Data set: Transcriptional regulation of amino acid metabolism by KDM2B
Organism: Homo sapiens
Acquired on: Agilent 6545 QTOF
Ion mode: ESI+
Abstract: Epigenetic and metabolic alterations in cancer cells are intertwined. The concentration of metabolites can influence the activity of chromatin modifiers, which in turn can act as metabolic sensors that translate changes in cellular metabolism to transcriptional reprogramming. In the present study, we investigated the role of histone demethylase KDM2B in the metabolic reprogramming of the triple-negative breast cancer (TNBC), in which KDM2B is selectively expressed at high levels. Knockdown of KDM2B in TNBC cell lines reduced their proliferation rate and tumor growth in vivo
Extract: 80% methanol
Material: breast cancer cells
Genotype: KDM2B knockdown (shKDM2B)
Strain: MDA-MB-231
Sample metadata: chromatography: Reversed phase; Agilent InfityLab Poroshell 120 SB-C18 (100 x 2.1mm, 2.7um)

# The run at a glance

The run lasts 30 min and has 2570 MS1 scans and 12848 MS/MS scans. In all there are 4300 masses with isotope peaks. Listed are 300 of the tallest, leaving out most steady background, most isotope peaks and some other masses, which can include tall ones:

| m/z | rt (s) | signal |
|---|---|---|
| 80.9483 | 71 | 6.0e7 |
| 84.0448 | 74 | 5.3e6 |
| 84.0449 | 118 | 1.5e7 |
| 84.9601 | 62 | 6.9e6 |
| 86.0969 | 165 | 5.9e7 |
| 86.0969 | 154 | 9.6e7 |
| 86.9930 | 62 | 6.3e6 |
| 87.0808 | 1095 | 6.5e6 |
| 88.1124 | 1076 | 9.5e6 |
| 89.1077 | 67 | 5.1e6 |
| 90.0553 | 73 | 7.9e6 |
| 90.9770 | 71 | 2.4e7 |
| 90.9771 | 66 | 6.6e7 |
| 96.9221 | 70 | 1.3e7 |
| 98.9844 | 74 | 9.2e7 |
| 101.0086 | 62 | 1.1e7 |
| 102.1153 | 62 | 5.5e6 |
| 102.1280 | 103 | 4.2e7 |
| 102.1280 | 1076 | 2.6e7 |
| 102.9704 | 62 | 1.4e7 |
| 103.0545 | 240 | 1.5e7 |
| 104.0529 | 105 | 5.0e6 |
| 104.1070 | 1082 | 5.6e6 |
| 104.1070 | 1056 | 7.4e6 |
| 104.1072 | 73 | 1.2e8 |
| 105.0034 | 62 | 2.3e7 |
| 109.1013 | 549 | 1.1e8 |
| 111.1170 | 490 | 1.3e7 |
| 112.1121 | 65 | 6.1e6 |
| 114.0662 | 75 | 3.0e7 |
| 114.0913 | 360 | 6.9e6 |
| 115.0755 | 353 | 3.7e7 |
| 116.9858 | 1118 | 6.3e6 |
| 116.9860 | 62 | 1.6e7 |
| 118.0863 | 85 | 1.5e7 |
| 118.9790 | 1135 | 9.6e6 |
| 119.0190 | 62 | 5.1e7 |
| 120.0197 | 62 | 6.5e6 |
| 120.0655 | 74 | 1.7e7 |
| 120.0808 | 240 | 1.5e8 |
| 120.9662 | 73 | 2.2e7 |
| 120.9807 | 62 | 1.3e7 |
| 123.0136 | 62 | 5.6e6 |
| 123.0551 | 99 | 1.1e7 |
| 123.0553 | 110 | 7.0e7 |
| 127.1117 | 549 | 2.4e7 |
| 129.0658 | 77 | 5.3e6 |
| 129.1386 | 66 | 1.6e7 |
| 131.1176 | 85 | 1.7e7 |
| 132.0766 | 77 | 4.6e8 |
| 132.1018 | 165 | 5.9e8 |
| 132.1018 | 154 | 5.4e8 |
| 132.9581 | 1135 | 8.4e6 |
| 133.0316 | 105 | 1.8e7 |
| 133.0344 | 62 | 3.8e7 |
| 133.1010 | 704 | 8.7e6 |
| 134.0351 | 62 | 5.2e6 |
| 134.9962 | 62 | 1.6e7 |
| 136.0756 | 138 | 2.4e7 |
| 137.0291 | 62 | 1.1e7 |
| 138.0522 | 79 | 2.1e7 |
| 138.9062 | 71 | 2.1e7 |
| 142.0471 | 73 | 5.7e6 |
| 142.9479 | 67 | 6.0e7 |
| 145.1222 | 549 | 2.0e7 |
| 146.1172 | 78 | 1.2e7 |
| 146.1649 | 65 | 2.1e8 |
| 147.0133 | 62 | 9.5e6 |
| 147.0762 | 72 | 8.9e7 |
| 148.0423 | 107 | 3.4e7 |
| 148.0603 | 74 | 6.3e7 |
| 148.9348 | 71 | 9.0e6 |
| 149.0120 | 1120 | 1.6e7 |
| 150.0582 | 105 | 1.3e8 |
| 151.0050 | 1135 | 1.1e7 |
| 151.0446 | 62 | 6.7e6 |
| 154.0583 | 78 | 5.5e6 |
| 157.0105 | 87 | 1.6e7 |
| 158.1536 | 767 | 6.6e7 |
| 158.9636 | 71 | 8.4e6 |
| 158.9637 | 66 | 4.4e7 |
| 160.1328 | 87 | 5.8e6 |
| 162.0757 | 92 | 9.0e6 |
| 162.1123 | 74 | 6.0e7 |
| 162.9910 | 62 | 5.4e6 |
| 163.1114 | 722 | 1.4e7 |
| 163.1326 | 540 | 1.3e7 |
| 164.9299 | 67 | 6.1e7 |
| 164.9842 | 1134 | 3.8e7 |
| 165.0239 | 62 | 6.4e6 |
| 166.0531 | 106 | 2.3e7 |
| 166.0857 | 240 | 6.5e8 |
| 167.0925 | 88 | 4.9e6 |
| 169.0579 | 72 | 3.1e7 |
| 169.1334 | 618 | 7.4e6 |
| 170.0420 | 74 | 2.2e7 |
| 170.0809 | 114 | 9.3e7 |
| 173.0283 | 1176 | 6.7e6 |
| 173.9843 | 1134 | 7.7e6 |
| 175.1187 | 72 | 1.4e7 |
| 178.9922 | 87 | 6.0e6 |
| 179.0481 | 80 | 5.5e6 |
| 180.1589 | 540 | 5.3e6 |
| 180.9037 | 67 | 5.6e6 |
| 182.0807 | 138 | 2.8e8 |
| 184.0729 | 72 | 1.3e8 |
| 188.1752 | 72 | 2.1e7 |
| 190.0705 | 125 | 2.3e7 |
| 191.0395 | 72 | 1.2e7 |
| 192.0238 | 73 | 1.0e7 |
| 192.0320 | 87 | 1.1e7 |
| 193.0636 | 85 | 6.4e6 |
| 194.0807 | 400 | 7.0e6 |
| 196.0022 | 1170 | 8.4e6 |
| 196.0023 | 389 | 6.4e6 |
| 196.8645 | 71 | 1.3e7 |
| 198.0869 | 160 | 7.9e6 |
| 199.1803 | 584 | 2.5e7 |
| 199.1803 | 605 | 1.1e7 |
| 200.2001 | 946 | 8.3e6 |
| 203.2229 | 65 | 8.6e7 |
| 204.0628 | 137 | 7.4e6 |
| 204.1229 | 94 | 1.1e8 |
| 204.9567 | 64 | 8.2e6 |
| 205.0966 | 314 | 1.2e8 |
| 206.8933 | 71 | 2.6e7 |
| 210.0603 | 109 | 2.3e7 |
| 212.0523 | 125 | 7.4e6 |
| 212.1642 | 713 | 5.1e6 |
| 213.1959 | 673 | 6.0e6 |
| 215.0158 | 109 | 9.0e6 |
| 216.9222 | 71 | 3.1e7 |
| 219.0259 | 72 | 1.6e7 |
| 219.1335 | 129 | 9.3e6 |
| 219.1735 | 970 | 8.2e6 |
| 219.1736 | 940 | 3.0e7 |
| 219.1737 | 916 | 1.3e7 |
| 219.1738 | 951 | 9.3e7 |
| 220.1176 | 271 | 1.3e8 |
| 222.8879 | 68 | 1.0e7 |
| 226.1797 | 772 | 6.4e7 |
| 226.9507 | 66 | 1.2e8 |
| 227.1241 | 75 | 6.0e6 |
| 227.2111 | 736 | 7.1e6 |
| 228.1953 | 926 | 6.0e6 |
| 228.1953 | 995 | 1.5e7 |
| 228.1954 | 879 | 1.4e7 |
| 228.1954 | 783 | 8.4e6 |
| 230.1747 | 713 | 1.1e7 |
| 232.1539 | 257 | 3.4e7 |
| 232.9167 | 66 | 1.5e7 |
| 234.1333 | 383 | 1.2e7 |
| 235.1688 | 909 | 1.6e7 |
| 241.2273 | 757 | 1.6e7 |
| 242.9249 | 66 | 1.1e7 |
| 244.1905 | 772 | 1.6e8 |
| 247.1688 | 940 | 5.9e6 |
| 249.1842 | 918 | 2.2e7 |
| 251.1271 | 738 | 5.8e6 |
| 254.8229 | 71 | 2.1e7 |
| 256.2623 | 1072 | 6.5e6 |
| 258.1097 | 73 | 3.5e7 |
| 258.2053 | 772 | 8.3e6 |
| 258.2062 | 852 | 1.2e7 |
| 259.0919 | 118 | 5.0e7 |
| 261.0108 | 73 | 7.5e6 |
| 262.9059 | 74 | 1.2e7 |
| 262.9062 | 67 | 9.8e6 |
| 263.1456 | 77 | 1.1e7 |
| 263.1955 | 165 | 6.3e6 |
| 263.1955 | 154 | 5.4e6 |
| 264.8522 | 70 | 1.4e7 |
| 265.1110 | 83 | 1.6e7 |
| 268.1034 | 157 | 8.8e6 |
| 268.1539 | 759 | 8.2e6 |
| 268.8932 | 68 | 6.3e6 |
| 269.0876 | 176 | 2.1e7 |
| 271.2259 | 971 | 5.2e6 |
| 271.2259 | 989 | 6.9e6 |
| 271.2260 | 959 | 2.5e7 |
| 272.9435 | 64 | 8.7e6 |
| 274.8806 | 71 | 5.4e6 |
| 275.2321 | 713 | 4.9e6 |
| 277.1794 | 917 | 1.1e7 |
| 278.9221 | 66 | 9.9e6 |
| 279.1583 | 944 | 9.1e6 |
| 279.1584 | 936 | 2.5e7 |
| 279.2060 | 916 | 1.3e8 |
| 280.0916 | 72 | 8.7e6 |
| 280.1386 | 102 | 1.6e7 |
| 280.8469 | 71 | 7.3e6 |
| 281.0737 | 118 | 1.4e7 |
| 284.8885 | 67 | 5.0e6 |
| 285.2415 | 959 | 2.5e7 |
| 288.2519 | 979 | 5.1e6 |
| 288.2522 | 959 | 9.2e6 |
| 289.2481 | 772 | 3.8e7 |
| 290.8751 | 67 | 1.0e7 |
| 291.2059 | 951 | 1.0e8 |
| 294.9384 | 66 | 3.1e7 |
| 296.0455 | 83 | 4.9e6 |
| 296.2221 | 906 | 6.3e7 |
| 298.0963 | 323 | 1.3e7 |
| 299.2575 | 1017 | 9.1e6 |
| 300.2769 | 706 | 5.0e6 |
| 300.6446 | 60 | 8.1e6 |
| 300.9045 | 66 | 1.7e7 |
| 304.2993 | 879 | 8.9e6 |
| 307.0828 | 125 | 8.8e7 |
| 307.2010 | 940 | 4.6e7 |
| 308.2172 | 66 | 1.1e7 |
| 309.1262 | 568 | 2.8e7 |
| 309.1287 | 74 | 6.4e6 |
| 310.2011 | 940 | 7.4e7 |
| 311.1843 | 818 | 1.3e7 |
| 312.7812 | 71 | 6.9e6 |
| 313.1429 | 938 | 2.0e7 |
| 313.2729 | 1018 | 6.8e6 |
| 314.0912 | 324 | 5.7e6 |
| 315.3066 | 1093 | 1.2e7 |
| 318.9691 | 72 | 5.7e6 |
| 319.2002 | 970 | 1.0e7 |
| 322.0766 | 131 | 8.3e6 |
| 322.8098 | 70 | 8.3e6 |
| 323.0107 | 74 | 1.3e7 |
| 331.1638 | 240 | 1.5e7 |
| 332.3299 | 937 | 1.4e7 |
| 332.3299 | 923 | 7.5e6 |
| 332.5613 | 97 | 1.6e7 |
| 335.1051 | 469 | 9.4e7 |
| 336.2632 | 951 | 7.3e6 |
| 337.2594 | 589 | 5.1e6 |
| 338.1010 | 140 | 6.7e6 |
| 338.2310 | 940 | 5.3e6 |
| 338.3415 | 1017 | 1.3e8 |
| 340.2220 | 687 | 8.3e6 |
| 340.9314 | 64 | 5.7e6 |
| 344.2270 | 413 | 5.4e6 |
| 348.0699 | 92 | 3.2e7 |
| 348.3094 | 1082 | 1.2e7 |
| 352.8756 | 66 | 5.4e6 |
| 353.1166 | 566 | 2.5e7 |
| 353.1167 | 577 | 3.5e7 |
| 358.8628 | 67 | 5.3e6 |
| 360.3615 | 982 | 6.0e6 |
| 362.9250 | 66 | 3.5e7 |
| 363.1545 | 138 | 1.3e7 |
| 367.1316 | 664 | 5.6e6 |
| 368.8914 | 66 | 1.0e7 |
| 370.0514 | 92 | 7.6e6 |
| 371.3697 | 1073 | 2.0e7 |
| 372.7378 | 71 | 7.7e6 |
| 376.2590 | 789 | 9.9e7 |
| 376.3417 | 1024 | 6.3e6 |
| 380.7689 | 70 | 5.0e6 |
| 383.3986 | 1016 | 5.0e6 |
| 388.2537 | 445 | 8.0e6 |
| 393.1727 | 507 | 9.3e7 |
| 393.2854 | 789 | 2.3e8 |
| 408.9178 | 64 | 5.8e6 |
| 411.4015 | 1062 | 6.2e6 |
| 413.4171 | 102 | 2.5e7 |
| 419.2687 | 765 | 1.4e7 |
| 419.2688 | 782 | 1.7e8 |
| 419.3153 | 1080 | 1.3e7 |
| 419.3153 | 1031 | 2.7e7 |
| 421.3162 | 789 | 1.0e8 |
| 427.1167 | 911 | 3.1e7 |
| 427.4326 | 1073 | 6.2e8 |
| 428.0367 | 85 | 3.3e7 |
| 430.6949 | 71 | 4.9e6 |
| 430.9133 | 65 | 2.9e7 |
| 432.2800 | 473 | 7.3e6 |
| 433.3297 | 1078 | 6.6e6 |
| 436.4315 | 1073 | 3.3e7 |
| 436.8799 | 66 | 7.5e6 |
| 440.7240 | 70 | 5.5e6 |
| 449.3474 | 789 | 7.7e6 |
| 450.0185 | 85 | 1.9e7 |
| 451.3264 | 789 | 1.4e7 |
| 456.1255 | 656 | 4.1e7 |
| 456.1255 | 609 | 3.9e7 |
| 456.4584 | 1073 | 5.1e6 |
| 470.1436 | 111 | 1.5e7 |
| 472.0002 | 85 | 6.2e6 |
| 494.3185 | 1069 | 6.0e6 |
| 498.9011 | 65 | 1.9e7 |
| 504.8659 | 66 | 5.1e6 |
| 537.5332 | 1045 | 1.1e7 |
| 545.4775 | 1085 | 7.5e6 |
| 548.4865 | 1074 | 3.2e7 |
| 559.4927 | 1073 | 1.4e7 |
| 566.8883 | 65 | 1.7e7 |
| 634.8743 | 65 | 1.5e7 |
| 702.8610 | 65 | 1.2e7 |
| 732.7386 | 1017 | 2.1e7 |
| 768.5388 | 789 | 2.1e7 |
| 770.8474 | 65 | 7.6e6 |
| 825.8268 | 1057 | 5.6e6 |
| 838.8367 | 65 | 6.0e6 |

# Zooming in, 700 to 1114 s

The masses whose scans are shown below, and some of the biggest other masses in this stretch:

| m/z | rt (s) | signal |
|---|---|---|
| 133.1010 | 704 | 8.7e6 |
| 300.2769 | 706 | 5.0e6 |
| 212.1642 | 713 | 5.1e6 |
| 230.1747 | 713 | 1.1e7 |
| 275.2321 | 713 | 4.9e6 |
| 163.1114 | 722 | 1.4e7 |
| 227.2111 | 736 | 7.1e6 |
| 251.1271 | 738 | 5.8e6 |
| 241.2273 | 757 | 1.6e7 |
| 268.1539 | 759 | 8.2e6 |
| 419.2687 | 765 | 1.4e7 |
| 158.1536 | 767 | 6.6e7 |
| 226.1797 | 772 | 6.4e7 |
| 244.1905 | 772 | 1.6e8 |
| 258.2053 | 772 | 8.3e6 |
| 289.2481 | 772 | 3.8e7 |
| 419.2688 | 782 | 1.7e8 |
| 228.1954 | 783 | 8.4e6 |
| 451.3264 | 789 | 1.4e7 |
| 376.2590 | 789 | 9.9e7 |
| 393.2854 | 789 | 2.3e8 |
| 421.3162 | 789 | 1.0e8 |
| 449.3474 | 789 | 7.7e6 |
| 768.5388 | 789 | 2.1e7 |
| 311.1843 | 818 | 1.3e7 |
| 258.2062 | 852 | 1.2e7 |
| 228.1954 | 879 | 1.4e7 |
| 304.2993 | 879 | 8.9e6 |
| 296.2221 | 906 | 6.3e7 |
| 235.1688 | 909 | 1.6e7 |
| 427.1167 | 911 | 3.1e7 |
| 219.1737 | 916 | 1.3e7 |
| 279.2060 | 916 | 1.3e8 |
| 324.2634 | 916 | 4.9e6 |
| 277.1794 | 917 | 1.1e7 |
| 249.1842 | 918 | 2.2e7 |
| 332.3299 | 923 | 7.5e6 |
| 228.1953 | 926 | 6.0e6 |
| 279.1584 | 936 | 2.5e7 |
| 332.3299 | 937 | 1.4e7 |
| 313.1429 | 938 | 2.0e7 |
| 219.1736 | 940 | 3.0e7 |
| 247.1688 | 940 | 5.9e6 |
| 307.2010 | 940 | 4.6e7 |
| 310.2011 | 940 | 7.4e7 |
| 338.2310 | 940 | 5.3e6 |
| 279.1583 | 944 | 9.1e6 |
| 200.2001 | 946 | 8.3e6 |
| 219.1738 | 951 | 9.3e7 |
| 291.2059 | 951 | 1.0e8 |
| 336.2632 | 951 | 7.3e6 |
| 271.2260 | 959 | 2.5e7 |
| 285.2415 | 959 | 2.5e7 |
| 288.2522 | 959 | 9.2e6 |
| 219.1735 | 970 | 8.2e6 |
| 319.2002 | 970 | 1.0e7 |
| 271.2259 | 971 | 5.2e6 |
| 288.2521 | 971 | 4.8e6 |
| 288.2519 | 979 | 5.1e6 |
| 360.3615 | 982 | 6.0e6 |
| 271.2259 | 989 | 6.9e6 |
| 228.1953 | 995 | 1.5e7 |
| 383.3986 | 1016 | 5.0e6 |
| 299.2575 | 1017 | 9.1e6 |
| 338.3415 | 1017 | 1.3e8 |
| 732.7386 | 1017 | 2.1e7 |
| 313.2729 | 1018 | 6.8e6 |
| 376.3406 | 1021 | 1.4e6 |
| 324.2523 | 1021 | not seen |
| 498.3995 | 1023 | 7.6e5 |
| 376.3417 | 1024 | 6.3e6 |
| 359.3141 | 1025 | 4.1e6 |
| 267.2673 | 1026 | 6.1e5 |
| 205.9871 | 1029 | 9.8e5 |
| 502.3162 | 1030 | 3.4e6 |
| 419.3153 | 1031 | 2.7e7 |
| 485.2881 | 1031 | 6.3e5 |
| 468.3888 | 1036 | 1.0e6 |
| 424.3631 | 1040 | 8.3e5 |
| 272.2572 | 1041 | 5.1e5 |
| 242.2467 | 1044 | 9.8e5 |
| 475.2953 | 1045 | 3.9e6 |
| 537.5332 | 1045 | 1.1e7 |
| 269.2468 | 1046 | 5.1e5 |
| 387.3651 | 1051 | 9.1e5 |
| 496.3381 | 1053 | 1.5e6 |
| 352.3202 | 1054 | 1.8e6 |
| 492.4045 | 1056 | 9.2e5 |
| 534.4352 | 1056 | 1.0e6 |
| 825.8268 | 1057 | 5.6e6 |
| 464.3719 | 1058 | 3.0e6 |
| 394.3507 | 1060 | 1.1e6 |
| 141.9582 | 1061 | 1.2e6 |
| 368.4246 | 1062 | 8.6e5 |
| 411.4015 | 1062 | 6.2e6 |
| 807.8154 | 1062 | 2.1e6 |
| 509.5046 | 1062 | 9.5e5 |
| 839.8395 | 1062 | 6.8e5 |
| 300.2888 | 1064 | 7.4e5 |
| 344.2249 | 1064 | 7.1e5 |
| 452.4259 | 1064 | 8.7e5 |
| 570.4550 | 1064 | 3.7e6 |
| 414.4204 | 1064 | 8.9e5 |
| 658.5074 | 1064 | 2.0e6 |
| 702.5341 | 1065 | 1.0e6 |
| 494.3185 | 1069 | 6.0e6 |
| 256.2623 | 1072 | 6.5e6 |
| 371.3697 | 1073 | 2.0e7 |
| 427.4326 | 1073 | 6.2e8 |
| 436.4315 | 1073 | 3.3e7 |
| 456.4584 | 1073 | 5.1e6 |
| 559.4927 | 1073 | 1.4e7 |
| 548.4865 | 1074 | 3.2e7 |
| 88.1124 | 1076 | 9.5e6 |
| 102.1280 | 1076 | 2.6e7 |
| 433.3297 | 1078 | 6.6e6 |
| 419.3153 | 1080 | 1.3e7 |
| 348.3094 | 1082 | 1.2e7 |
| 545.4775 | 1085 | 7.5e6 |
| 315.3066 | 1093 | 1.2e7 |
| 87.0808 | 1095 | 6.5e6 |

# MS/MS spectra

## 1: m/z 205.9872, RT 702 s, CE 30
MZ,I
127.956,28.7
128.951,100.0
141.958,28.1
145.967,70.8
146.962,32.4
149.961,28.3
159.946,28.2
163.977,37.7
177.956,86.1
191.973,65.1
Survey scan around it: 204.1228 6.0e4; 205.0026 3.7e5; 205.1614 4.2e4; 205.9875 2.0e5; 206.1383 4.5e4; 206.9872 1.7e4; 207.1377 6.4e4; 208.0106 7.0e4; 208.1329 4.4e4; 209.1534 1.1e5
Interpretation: Reads as inorganic or metal-containing ion. (p = 0.80)

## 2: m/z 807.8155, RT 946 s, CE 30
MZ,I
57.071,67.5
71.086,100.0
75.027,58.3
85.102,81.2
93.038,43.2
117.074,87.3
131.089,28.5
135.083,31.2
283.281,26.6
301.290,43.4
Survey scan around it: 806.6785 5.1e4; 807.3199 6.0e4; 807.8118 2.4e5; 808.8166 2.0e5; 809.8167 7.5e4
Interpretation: Small ions: 85.102 C6H13+, 71.086 C5H11+.

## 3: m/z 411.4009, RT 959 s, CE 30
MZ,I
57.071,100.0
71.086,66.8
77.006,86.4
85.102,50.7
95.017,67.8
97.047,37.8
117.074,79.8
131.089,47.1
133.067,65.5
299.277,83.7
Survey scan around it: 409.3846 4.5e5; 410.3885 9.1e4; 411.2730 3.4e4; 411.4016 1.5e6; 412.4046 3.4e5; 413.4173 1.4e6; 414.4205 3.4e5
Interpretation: Small ions: 85.102 C6H13+, 71.086 C5H11+.

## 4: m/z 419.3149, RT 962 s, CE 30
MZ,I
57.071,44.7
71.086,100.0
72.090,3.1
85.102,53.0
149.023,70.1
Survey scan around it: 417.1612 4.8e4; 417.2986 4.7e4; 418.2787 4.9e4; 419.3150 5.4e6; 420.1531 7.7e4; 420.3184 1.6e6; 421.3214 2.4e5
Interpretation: Formula candidates: C26H43O4+ 0.90. Top candidate: [M+H]+ of C26H42O4. Under C26H43O4+: assigned ions: 149.023 C8H5O3+, 85.102 C6H13+, 71.086 C5H11+, 57.071 C4H9+. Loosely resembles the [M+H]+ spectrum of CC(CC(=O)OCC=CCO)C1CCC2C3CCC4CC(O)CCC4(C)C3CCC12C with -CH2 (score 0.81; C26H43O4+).

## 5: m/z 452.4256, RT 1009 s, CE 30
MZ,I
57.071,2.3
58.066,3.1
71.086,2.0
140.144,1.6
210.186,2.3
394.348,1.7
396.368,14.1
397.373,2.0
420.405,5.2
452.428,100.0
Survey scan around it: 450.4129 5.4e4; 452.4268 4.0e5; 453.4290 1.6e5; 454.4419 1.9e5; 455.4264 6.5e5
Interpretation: Small ions: 140.144 C9H18N+, 71.086 C5H11+, 58.066 C3H8N+.

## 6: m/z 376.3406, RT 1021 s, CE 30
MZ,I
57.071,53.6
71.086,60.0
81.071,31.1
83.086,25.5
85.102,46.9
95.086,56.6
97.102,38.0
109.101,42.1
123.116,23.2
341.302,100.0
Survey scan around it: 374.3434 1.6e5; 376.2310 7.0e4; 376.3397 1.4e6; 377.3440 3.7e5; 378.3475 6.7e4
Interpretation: [M+NH4]+ of MG 18:0, C21H42O4; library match, given at the level the spectrum supports. The spectrum gives chain length, not branching or attachment site. (monoacylglycerol).
Peaks: m/z 71.086 C5H11+ | m/z 81.071 C6H9+ | m/z 83.086 C6H11+ | m/z 85.102 C6H13+ | m/z 95.086 C7H11+ | m/z 97.102 C7H13+ | m/z 109.101 C8H13+ | m/z 123.116 C9H15+

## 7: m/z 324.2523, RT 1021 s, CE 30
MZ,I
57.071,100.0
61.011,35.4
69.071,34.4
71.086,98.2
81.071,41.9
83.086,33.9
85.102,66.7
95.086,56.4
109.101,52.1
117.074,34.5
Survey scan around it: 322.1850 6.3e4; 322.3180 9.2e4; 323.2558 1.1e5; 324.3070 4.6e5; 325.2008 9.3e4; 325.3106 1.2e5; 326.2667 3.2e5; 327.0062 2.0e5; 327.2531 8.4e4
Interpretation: Ion formula C19H34NO3+; adduct and structure open. (p = 0.99).
Peaks: m/z 57.071 C4H9+ | m/z 69.071 C5H9+ | m/z 71.086 C5H11+ | m/z 81.071 C6H9+ | m/z 83.086 C6H11+ | m/z 85.102 C6H13+ | m/z 95.086 C7H11+ | m/z 109.101 C8H13+

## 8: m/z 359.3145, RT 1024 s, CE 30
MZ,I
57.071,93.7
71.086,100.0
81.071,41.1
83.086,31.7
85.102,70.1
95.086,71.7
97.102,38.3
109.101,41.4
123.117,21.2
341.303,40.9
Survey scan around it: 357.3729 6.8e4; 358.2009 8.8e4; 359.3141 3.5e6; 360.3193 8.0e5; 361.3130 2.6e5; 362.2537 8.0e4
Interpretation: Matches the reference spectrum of MG 18:0: C21H42O4, ion [M+H]+. The spectrum gives chain length, not branching or attachment site. (monoacylglycerol).
Peaks: m/z 57.071 C4H9+ | m/z 71.086 C5H11+ | m/z 81.071 C6H9+ | m/z 83.086 C6H11+ | m/z 85.102 C6H13+ | m/z 95.086 C7H11+ | m/z 97.102 C7H13+ | m/z 109.101 C8H13+ | m/z 123.117 C9H15+

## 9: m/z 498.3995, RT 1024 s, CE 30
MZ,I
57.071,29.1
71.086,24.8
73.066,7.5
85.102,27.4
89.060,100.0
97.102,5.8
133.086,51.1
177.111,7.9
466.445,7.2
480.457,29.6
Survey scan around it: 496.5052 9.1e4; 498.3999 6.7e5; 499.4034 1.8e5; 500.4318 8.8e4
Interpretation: Likely formula C25H52O8 ([M+NH4]+, ion C25H56NO8+). (p = 0.96). Class: Organooxygen compounds.
Chance of each structure for C25H52O8 [M+NH4]+: CCCCCCCCCCCOCCOCCOCCOCCOCCOCCOCCO, p=0.47 | something else, p=0.53
Peaks: m/z 57.071 C4H9+ | m/z 71.086 C5H11+ | m/z 73.066 C4H9O+ | m/z 85.102 C6H13+ | m/z 89.060 C4H9O2+ | m/z 97.102 C7H13+ | m/z 133.086 C6H13O3+

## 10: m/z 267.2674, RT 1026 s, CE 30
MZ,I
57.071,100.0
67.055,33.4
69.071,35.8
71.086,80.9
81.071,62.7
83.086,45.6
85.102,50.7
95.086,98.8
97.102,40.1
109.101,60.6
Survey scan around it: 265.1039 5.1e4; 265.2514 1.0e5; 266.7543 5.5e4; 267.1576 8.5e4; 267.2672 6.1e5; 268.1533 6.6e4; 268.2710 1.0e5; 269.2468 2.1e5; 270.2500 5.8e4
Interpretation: Ion formula C18H35O+; adduct and structure open. (p = 1.00).
Chance of each structure for C18H34O [M+H]+: octadec-1-yn-3-ol, C#CC(O)CCCCCCCCCCCCCCC, p=0.05 | octadec-1-en-5-one, C=CCCC(=O)CCCCCCCCCCCCC, p=0.05 | octadec-17-en-6-one, C=CCCCCCCCCCCC(=O)CCCCC, p=0.04 | something else, p=0.86
Peaks: m/z 57.071 C4H9+ | m/z 67.055 C5H7+ | m/z 69.071 C5H9+ loss of C13H26O | m/z 71.086 C5H11+ loss of C13H24O | m/z 81.071 C6H9+ loss of C12H26O | m/z 83.086 C6H11+ loss of C12H24O | m/z 85.102 C6H13+ loss of C12H22O | m/z 95.086 C7H11+ loss of C11H24O | m/z 97.102 C7H13+ loss of C11H22O | m/z 109.101 C8H13+ loss of C10H22O

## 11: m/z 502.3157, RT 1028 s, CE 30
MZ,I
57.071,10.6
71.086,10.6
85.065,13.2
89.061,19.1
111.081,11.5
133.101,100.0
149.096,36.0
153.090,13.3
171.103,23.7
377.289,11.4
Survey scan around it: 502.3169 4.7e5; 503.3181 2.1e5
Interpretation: [M+NH4]+ of C29H40O6, probably CCCc1ccc(C2OC(C(O)CO)C3OC(c4ccc(CCC)cc4)OC(CCC)C3O2)cc1. (p = 0.78). Class: Benzene and substituted derivatives.
Chance of each structure for C29H40O6 [M+NH4]+: CCCc1ccc(C2OC(C(O)CO)C3OC(c4ccc(CCC)cc4)OC(CCC)C3O2)cc1, p=0.78 | something else, p=0.22
Peaks: m/z 57.071 C4H9+ | m/z 71.086 C5H11+ | m/z 85.065 C5H9O+ | m/z 111.081 C7H11O+ | m/z 133.101 C10H13+ | m/z 149.096 C10H13O+ | m/z 171.103 C9H15O3+

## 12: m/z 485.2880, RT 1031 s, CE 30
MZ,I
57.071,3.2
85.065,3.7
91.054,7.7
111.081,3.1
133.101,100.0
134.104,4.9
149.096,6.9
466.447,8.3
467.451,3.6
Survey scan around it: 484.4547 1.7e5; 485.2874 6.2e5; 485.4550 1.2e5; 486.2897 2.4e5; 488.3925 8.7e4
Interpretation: Appears at about the same time as scan 11, and together they fit one molecule, C29H40O6, as [M+NH4]+ there and [M+H]+ here. C29H40O6, [M+H]+: CCCc1ccc(C2OC(C(O)CO)C3OC(c4ccc(CCC)cc4)OC(CCC)C3O2)cc1 or an isomer (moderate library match). Compound class: Benzenoids > Benzene and substituted derivatives.
Peaks: m/z 91.054 C7H7+ | m/z 111.081 C7H11O+ | m/z 133.101 C10H13+ | m/z 149.096 C10H13O+

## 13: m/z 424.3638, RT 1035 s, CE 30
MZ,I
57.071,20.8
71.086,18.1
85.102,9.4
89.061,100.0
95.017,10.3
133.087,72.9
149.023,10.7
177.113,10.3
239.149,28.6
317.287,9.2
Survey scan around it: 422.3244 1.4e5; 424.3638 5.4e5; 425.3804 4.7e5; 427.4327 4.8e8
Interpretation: [M+NH4]+ of C22H46O6; a weak lead is Laureth-5, CCCCCCCCCCCCOCCOCCOCCOCCOCCO or something close to it. (p = 0.65). Class: Organooxygen compounds.
Peaks: m/z 57.071 C4H9+ | m/z 71.086 C5H11+ | m/z 85.102 C6H13+ | m/z 239.149 C10H23O6+ loss of C12H27N

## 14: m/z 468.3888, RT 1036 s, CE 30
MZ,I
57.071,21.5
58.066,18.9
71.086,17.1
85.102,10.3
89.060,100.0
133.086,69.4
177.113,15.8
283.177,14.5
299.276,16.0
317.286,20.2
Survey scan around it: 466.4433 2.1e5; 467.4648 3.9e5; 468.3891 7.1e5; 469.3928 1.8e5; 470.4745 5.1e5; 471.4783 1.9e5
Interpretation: Best ion formula, uncertain: C24H54NO7+. (p = 0.66).
Chance of each structure for C24H50O7 [M+NH4]+: Hexaethylene glycol monododecyl ether, CCCCCCCCCCCCOCCOCCOCCOCCOCCOCCO, p=0.38 | something else, p=0.62
Peaks: m/z 57.071 C4H9+ | m/z 71.086 C5H11+ | m/z 85.102 C6H13+

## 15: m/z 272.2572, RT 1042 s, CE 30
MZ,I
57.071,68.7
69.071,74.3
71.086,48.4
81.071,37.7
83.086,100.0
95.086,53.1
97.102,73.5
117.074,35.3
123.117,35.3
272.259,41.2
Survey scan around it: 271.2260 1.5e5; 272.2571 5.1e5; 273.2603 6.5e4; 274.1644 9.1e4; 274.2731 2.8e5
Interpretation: Ion formula C16H34NO2+; adduct and structure open. (p = 1.00).
Peaks: m/z 57.071 C4H9+ | m/z 69.071 C5H9+ | m/z 71.086 C5H11+ | m/z 81.071 C6H9+ | m/z 83.086 C6H11+ loss of C10H23NO2 | m/z 95.086 C7H11+ | m/z 97.102 C7H13+ loss of C9H21NO2 | m/z 123.117 C9H15+ | m/z 272.259 C16H34NO2+ precursor

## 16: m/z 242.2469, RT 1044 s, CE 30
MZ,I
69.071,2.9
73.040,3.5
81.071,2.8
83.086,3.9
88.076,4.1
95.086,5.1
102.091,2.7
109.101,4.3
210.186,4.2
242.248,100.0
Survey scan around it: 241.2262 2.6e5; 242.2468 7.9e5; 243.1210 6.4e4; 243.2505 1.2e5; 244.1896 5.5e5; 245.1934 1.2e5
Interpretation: Likely formula C15H31NO ([M+H]+, ion C15H32NO+). (p = 0.91).
Peaks: m/z 69.071 C5H9+ loss of C10H23NO | m/z 81.071 C6H9+ | m/z 83.086 C6H11+ loss of C9H21NO | m/z 88.076 C4H10NO+ loss of C11H22 | m/z 95.086 C7H11+ | m/z 102.091 C5H12NO+ loss of C10H20 | m/z 109.101 C8H13+ | m/z 242.248 C15H32NO+ precursor

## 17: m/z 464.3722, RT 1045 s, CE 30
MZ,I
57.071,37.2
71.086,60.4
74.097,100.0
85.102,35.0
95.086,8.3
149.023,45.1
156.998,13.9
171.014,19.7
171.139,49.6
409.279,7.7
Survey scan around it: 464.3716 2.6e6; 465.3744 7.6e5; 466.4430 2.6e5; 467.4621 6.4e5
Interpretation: Ion formula C28H50NO4+; adduct and structure open. (p = 0.96).
Peaks: m/z 57.071 C4H9+ | m/z 71.086 C5H11+ | m/z 74.097 C4H12N+ | m/z 85.102 C6H13+ | m/z 95.086 C7H11+ | m/z 149.023 C8H5O3+ | m/z 171.139 C10H19O2+

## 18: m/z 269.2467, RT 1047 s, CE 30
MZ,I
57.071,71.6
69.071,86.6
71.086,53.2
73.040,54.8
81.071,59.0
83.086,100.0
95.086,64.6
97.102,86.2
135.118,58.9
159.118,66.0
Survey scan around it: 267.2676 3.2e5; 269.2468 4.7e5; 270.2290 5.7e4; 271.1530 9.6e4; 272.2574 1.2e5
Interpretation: Ion formula C17H33O2+; adduct and structure open. (p = 1.00).
Peaks: m/z 57.071 C4H9+ | m/z 69.071 C5H9+ | m/z 71.086 C5H11+ loss of C12H22O2 | m/z 81.071 C6H9+ loss of C11H24O2 | m/z 83.086 C6H11+ loss of C11H22O2 | m/z 95.086 C7H11+ loss of C10H22O2 | m/z 97.102 C7H13+ loss of C10H20O2 | m/z 135.118 C10H15+

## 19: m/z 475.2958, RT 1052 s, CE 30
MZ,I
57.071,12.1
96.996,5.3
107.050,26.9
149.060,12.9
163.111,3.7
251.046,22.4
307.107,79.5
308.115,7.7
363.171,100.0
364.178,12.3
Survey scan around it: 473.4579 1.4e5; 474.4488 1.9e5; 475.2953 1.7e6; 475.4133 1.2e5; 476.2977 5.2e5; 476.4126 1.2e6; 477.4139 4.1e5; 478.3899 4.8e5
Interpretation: Likely formula C28H43O4P ([M+H]+, ion C28H44O4P+).

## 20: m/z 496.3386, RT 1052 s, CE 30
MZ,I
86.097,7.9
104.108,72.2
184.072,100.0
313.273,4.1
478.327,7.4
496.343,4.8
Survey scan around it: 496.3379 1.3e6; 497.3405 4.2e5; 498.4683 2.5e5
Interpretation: C24H50NO7P, seen as [M+H]+: LPC 16:0. Branching and the place of the chain on the backbone are not determined. Class: lysophosphatidylcholine.
Peaks: m/z 86.097 C5H12N+ | m/z 104.108 C5H14NO+ | m/z 496.343 C24H51NO7P+ precursor

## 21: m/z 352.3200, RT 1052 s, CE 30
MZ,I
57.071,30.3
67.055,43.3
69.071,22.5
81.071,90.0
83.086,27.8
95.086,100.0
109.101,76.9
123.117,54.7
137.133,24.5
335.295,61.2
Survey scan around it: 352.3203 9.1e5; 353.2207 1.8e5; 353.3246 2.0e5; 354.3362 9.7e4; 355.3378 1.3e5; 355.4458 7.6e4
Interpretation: Tentatively the lipid FA 22:3 (C22H38O2, [M+NH4]+). (p = 0.51).
Peaks: m/z 57.071 C4H9+ | m/z 67.055 C5H7+ | m/z 69.071 C5H9+ | m/z 81.071 C6H9+ | m/z 83.086 C6H11+ | m/z 95.086 C7H11+ | m/z 109.101 C8H13+ | m/z 123.117 C9H15+ | m/z 137.133 C10H17+ | m/z 335.295 C22H39O2+ loss of NH3

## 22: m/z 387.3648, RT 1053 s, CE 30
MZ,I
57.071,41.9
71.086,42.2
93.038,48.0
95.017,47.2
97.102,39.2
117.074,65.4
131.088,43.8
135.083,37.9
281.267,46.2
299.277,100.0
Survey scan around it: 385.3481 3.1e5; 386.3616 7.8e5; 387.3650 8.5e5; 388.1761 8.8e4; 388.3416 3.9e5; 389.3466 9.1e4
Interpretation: Best ion formula, uncertain: C23H48NO3+. What was isolated is the M+1 isotope of that ion.

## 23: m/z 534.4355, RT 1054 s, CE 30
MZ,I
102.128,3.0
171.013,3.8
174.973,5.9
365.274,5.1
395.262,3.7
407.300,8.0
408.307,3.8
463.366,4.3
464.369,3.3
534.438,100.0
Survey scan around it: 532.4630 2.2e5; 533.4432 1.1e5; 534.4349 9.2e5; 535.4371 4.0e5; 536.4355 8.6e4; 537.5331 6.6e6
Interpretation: Small ions: 102.128 C6H16N+.

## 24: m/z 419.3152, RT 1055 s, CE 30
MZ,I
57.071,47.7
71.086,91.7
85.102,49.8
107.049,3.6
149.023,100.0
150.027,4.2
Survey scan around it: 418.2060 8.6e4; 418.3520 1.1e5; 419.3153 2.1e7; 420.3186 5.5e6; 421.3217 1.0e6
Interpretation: Small ions: 85.102 C6H13+, 71.086 C5H11+.

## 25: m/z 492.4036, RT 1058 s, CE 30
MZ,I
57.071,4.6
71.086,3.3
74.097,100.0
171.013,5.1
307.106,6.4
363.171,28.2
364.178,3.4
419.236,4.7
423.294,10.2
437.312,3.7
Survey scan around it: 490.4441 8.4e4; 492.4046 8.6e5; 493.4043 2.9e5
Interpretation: Best ion formula, uncertain: C30H54NO4+. (p = 0.81).
Peaks: m/z 57.071 C4H9+

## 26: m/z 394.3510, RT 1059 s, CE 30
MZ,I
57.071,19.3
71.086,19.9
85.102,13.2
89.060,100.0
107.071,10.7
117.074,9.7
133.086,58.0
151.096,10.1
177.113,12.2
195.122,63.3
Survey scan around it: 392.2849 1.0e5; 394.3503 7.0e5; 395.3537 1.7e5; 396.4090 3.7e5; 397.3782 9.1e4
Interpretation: Likely formula C21H44O5 ([M+NH4]+, ion C21H48NO5+). (p = 0.95). Class: Organooxygen compounds.
Peaks: m/z 57.071 C4H9+ | m/z 71.086 C5H11+ | m/z 85.102 C6H13+ | m/z 107.071 C4H11O3+ | m/z 151.096 C6H15O4+

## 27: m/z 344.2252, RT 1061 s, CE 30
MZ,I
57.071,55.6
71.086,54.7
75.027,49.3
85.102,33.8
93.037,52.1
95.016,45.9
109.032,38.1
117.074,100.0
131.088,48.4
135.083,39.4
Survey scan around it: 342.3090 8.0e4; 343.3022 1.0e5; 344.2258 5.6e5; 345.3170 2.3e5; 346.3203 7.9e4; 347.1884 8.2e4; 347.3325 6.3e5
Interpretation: Best ion formula, uncertain: C18H34NO3S+. This scan alone may not settle the call. (p = 0.86).
Peaks: m/z 57.071 C4H9+ | m/z 71.086 C5H11+ | m/z 75.027 C3H7S+ | m/z 85.102 C6H13+ | m/z 93.037 C3H9OS+ | m/z 95.016 C2H7O2S+ | m/z 109.032 C3H9O2S+ | m/z 117.074 C6H13S+ | m/z 135.083 C6H15OS+

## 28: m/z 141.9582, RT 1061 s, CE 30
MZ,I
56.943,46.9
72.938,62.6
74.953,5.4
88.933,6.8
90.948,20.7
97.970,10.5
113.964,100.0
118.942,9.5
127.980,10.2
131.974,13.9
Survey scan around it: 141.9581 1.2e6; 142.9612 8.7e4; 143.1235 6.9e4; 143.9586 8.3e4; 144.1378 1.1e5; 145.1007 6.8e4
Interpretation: Reads as inorganic or metal-containing ion. (p = 0.80)

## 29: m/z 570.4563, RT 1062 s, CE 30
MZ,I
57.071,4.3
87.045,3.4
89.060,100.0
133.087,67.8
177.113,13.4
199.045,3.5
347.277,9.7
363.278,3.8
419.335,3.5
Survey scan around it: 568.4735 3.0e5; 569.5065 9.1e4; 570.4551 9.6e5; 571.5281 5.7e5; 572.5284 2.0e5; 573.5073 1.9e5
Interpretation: Best ion formula, uncertain: C29H64NO9+. (p = 0.65).
Chance of each structure for C29H60O9 [M+NH4]+: CCCCCCCCCCCCCOCCOCCOCCOCCOCCOCCOCCOCCO, p=0.20 | something else, p=0.80
Peaks: m/z 57.071 C4H9+ | m/z 89.060 C4H9O2+ | m/z 133.087 C6H13O3+ | m/z 177.113 C8H17O4+

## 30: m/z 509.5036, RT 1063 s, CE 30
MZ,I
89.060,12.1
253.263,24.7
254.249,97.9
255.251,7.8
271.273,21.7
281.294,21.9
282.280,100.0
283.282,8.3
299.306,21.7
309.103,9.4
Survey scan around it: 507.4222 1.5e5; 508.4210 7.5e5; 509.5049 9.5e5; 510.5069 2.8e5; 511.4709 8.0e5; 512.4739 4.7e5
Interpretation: [M+H]+ of C32H64N2O2; probably N-[2-(tetradecanoylamino)ethyl]hexadecanamide, CCCCCCCCCCCCCCCC(=O)NCCNC(=O)CCCCCCCCCCCCC or a near isomer. (p = 0.77).
Peaks: m/z 254.249 C16H32NO+ | m/z 282.280 C18H36NO+ | m/z 299.306 C18H39N2O+

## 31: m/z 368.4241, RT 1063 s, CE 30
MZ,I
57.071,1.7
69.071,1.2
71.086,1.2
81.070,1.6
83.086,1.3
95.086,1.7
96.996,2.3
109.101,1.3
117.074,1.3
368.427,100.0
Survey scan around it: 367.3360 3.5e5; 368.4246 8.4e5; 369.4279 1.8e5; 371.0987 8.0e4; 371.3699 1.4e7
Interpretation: Best ion formula, uncertain: C25H54N+.

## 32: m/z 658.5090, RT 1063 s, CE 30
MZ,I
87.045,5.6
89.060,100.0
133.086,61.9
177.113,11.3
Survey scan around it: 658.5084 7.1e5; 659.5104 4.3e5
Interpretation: Likely formula C33H68O11 ([M+NH4]+, ion C33H72NO11+). (p = 0.78). Class: Organooxygen compounds.
Chance of each structure for C33H68O11 [M+NH4]+: C13-Alcohol-10-ethoxylate, CCCCCCCCCCCCCOCCOCCOCCOCCOCCOCCOCCOCCOCCOCCO, p=0.23 | CCCCCCCCCCCC(C)OCCOCCOCCOCCOCCOCCOCCOCCOCCOCCO, p=0.20 | CC(C)CCCCCCCCCCOCCOCCOCCOCCOCCOCCOCCOCCOCCOCCO, p=0.05 | something else, p=0.52
Peaks: m/z 87.045 C4H7O2+ | m/z 89.060 C4H9O2+ | m/z 133.086 C6H13O3+ | m/z 177.113 C8H17O4+

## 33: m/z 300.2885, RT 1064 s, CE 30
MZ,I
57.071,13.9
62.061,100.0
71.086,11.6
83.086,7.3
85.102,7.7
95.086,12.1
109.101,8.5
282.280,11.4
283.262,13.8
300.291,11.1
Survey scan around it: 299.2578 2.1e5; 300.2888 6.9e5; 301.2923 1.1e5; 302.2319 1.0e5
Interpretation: [M+H]+ of C18H37NO2; probably Palmitoylethanolamide, CCCCCCCCCCCCCCCC(=O)NCCO or a near isomer. (p = 0.85). Class: Organonitrogen compounds.
Peaks: m/z 57.071 C4H9+ | m/z 62.061 C2H8NO+ | m/z 71.086 C5H11+ | m/z 83.086 C6H11+ | m/z 85.102 C6H13+ | m/z 95.086 C7H11+ | m/z 109.101 C8H13+ | m/z 282.280 C18H36NO+ loss of H2O | m/z 300.291 C18H38NO2+ precursor

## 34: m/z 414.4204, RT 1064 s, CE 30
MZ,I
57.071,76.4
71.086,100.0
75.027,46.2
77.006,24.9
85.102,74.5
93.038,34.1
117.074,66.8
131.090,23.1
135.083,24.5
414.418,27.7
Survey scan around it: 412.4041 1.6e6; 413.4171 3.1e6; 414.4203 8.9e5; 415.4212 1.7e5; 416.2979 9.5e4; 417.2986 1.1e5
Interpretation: Small ions: 85.102 C6H13+, 71.086 C5H11+.

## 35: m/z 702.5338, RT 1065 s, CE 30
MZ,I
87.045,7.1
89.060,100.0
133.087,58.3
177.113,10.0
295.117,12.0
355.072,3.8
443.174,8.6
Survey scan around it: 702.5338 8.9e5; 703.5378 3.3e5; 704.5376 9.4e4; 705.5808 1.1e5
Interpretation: Best ion formula, uncertain: C35H76NO12+. (p = 0.58).
Chance of each structure for C35H72O12 [M+NH4]+: CCCCCCCCCCCCCOCCOCCOCCOCCOCCOCCOCCOCCOCCOCCOCCO, p=0.41 | something else, p=0.59
Peaks: m/z 87.045 C4H7O2+ | m/z 89.060 C4H9O2+ | m/z 133.087 C6H13O3+ | m/z 177.113 C8H17O4+ | m/z 295.117 C15H19O6+

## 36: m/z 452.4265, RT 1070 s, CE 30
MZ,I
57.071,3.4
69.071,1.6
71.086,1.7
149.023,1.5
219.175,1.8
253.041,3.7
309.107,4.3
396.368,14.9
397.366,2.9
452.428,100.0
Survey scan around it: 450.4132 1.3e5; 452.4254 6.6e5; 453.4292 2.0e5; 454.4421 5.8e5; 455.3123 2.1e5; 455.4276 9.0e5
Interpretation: Mass differences fit C4H8 to 396.368. Small ions: 71.086 C5H11+, 69.071 C5H9+.

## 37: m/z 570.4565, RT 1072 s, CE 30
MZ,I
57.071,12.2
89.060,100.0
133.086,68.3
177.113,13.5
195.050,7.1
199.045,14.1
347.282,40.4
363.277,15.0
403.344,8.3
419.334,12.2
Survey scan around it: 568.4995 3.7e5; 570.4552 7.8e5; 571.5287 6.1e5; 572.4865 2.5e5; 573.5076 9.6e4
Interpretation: Best ion formula, uncertain: C29H64NO9+. (p = 0.65).
Chance of each structure for C29H60O9 [M+NH4]+: CCCCCCCCCCCCCOCCOCCOCCOCCOCCOCCOCCOCCO, p=0.20 | something else, p=0.80
Peaks: m/z 57.071 C4H9+ | m/z 89.060 C4H9O2+ | m/z 133.086 C6H13O3+ | m/z 177.113 C8H17O4+ | m/z 195.050 C6H11O7+ | m/z 199.045 C5H11O8+

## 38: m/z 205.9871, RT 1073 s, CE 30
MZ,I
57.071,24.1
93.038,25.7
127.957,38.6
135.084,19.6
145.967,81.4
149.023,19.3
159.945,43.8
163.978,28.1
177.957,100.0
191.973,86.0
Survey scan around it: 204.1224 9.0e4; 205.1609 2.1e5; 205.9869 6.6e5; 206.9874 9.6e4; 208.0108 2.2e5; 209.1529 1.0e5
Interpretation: Reads as inorganic or metal-containing ion. (p = 0.80)

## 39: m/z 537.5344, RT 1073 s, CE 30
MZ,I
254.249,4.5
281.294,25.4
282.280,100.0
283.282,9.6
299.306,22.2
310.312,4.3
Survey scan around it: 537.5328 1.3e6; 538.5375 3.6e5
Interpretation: [M+H]+ of C34H68N2O2; probably N-[2-(hexadecanoylamino)ethyl]hexadecanamide, CCCCCCCCCCCCCCCC(=O)NCCNC(=O)CCCCCCCCCCCCCCC or a near isomer. (p = 0.71). Class: Fatty Acyls.
Peaks: m/z 254.249 C16H32NO+ | m/z 282.280 C18H36NO+ | m/z 299.306 C18H39N2O+ | m/z 310.312 C20H40NO+

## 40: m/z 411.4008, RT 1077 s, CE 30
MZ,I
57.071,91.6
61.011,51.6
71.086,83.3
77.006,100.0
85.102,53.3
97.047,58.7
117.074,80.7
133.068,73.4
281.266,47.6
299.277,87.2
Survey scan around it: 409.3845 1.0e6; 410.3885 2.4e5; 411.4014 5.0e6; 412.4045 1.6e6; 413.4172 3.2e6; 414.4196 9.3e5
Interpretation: Small ions: 85.102 C6H13+, 71.086 C5H11+.

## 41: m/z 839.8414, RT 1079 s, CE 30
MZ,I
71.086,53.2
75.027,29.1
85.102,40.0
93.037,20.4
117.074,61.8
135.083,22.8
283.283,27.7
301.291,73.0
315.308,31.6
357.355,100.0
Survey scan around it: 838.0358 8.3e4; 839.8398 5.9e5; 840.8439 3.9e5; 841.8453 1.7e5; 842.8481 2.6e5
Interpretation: Small ions: 85.102 C6H13+.

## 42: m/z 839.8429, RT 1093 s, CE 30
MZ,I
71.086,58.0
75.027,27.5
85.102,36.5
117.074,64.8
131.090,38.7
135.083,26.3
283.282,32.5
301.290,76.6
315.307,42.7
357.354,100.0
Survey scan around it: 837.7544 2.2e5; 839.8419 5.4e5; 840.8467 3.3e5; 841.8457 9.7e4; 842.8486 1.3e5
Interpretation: Small ions: 85.102 C6H13+, 71.086 C5H11+.

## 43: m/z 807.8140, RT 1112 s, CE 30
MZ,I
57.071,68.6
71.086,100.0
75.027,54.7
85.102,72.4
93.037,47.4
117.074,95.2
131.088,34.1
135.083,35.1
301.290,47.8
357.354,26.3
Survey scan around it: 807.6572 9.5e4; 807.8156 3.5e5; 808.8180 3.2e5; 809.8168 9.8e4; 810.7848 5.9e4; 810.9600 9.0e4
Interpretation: Small ions: 85.102 C6H13+, 71.086 C5H11+.

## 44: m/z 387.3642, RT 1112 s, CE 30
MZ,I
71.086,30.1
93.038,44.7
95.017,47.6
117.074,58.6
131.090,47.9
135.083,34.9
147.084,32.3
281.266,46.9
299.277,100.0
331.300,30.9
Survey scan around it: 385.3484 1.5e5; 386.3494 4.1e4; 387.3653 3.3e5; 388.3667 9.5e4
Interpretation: Small ions: 71.086 C5H11+.

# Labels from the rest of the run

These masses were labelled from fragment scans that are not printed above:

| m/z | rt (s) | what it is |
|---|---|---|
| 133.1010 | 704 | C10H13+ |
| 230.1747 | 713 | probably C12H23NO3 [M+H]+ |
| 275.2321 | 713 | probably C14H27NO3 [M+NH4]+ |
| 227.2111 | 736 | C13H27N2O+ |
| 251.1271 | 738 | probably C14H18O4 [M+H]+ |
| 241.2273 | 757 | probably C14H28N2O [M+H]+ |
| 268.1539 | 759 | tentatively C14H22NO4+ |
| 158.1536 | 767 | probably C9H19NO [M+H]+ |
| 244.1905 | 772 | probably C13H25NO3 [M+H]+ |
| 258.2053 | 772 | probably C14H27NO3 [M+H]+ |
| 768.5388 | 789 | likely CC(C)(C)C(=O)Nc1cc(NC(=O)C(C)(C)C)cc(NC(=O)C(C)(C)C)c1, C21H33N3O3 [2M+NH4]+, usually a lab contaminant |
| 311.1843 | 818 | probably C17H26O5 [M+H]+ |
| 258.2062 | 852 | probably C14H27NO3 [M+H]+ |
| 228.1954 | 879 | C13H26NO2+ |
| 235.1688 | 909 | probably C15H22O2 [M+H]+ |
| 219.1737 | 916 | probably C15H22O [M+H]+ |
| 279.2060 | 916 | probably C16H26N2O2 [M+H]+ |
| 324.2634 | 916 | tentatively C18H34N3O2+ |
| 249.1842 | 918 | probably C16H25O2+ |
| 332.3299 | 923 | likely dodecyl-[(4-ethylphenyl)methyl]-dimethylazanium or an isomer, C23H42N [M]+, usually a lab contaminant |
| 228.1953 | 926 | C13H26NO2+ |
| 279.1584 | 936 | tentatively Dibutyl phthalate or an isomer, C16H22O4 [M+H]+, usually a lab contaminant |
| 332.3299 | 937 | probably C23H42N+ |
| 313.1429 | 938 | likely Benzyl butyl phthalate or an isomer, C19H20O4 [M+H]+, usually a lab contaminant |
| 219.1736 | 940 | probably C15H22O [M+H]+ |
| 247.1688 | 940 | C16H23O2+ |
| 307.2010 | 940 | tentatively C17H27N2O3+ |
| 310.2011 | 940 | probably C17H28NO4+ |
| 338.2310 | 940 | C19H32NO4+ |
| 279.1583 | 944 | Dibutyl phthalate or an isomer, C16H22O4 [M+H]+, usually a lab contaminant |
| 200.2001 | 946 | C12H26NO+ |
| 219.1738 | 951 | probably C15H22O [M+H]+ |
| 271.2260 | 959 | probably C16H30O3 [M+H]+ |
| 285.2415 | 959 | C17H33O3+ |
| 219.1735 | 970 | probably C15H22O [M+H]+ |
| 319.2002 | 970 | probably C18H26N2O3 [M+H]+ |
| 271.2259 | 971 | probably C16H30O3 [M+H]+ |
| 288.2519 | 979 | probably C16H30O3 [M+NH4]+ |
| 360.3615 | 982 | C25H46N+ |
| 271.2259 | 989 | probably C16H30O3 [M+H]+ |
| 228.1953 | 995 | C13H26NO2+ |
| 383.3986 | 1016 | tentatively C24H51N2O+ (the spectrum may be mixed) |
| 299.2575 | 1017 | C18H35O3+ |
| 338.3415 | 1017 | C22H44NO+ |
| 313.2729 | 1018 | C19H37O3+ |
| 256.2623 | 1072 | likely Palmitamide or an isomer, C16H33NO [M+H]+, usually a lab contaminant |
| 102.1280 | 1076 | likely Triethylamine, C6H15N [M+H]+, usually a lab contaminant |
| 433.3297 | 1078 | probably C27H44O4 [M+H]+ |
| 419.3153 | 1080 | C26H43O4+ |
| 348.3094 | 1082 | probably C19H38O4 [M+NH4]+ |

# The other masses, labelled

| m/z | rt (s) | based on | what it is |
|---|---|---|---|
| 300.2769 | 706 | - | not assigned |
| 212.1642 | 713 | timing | probably [M+H-H2O]+ of the molecule that gives 230.1747 (C12H23NO3) |
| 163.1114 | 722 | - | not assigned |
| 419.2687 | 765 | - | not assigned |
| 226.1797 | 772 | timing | probably [M+H-H2O]+ of the molecule that gives 244.1905 (C13H25NO3) |
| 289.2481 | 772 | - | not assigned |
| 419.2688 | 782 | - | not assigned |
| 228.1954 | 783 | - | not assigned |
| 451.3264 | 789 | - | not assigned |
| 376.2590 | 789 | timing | probably [M+H]+ of the molecule that gives 768.5388 (C21H33N3O3), usually a lab contaminant |
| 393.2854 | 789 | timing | probably [M+NH4]+ of the molecule that gives 768.5388 (C21H33N3O3), usually a lab contaminant |
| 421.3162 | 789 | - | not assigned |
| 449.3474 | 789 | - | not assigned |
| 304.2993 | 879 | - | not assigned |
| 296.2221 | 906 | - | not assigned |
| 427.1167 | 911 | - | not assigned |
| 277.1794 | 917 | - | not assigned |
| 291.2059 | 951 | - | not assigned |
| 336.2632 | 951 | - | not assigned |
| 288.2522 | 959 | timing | probably [M+NH4]+ of the molecule that gives 271.2260 (C16H30O3) |
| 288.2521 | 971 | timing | probably [M+NH4]+ of the molecule that gives 271.2259 (C16H30O3) |
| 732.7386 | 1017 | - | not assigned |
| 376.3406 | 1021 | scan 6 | putatively MG 18:0, C21H42O4 [M+NH4]+ |
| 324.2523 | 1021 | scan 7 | C19H34NO3+ (not in the survey scan, so doubtful) |
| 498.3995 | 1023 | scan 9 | probably C25H52O8 [M+NH4]+ |
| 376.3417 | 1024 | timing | probably [M+NH4]+ of the molecule that gives 359.3141 (putatively MG 18:0) |
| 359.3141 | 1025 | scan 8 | putatively MG 18:0, C21H42O4 [M+H]+ |
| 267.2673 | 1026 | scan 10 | C18H35O+ |
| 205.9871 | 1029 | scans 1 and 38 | probably an inorganic or metal-containing ion |
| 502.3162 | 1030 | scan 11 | likely CCCc1ccc(C2OC(C(O)CO)C3OC(c4ccc(CCC)cc4)OC(CCC)C3O2)cc1, C29H40O6 [M+NH4]+ |
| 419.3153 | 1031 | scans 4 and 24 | not assigned |
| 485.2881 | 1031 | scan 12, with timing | probably [M+H]+ of the molecule that gives 502.3162 (C29H40O6) |
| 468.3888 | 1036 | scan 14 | tentatively C24H54NO7+, in a PEG-type series, so probably a contaminant |
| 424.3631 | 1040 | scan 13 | tentatively Laureth-5 or an isomer, C22H46O6 [M+NH4]+, usually a lab contaminant |
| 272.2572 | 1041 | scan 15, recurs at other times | C16H34NO2+ (perhaps background, or a peak's tail) |
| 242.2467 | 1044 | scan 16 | probably C15H31NO [M+H]+ |
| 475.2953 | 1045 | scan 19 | probably C28H43O4P [M+H]+ |
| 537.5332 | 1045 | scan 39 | likely N-[2-(hexadecanoylamino)ethyl]hexadecanamide or an isomer, C34H68N2O2 [M+H]+, usually a lab contaminant |
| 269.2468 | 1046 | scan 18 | C17H33O2+ |
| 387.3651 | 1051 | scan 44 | not assigned |
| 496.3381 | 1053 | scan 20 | putatively LPC 16:0, C24H50NO7P [M+H]+ |
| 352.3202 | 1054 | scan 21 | tentatively FA 22:3, C22H38O2 [M+NH4]+ |
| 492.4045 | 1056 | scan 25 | tentatively C30H54NO4+ |
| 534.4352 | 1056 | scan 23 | not assigned |
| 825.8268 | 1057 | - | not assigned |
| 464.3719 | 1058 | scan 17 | C28H50NO4+ |
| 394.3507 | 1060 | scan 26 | probably C21H44O5 [M+NH4]+, in a PEG-type series, so probably a contaminant |
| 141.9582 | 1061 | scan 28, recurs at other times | probably an inorganic or metal-containing ion (perhaps background, or a peak's tail) |
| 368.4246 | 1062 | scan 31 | tentatively C25H54N+ |
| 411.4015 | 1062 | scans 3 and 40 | not assigned |
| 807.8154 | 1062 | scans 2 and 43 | not assigned |
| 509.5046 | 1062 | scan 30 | likely N-[2-(tetradecanoylamino)ethyl]hexadecanamide or an isomer, C32H64N2O2 [M+H]+, usually a lab contaminant |
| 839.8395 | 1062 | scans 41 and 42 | not assigned |
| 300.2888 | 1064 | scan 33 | likely Palmitoylethanolamide or an isomer, C18H37NO2 [M+H]+ |
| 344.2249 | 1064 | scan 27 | tentatively C18H34NO3S+ |
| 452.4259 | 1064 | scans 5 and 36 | not assigned |
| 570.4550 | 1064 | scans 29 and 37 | tentatively C29H64NO9+, in a PEG-type series, so probably a contaminant |
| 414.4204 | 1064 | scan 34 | not assigned |
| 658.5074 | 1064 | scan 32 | probably C33H68O11 [M+NH4]+ |
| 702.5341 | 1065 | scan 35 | tentatively C35H76NO12+ |
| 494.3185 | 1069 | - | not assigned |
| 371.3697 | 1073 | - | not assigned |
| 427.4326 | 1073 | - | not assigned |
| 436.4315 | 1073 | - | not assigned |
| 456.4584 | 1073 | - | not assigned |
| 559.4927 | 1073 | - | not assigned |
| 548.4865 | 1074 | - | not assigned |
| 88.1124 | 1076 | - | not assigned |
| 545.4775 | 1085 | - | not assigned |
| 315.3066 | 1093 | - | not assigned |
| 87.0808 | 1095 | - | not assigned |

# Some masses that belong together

- At 713 s, 2 masses probably come from one molecule, C12H23NO3: 230.1747 [M+H]+ and 212.1642 [M+H-H2O]+.
- At 772 s, 2 masses probably come from one molecule, C13H25NO3: 244.1905 [M+H]+ and 226.1797 [M+H-H2O]+.
- At 789 s, 3 masses probably come from one molecule, likely CC(C)(C)C(=O)Nc1cc(NC(=O)C(C)(C)C)cc(NC(=O)C(C)(C)C)c1 (C21H33N3O3), usually a lab contaminant: 768.5388 [2M+NH4]+, 376.2590 [M+H]+ and 393.2854 [M+NH4]+.
- At 959 s, 2 masses probably come from one molecule, C16H30O3: 271.2260 [M+H]+ and 288.2522 [M+NH4]+.
- At 971 s, 2 masses probably come from one molecule, C16H30O3: 271.2259 [M+H]+ and 288.2521 [M+NH4]+.
- At 1025 s, 2 masses probably come from one molecule, putatively MG 18:0 (C21H42O4): 359.3141 [M+H]+ and 376.3417 [M+NH4]+.
- At 1030 s, 2 masses probably come from one molecule, likely CCCc1ccc(C2OC(C(O)CO)C3OC(c4ccc(CCC)cc4)OC(CCC)C3O2)cc1 (C29H40O6): 502.3162 [M+NH4]+ and 485.2881 [M+H]+.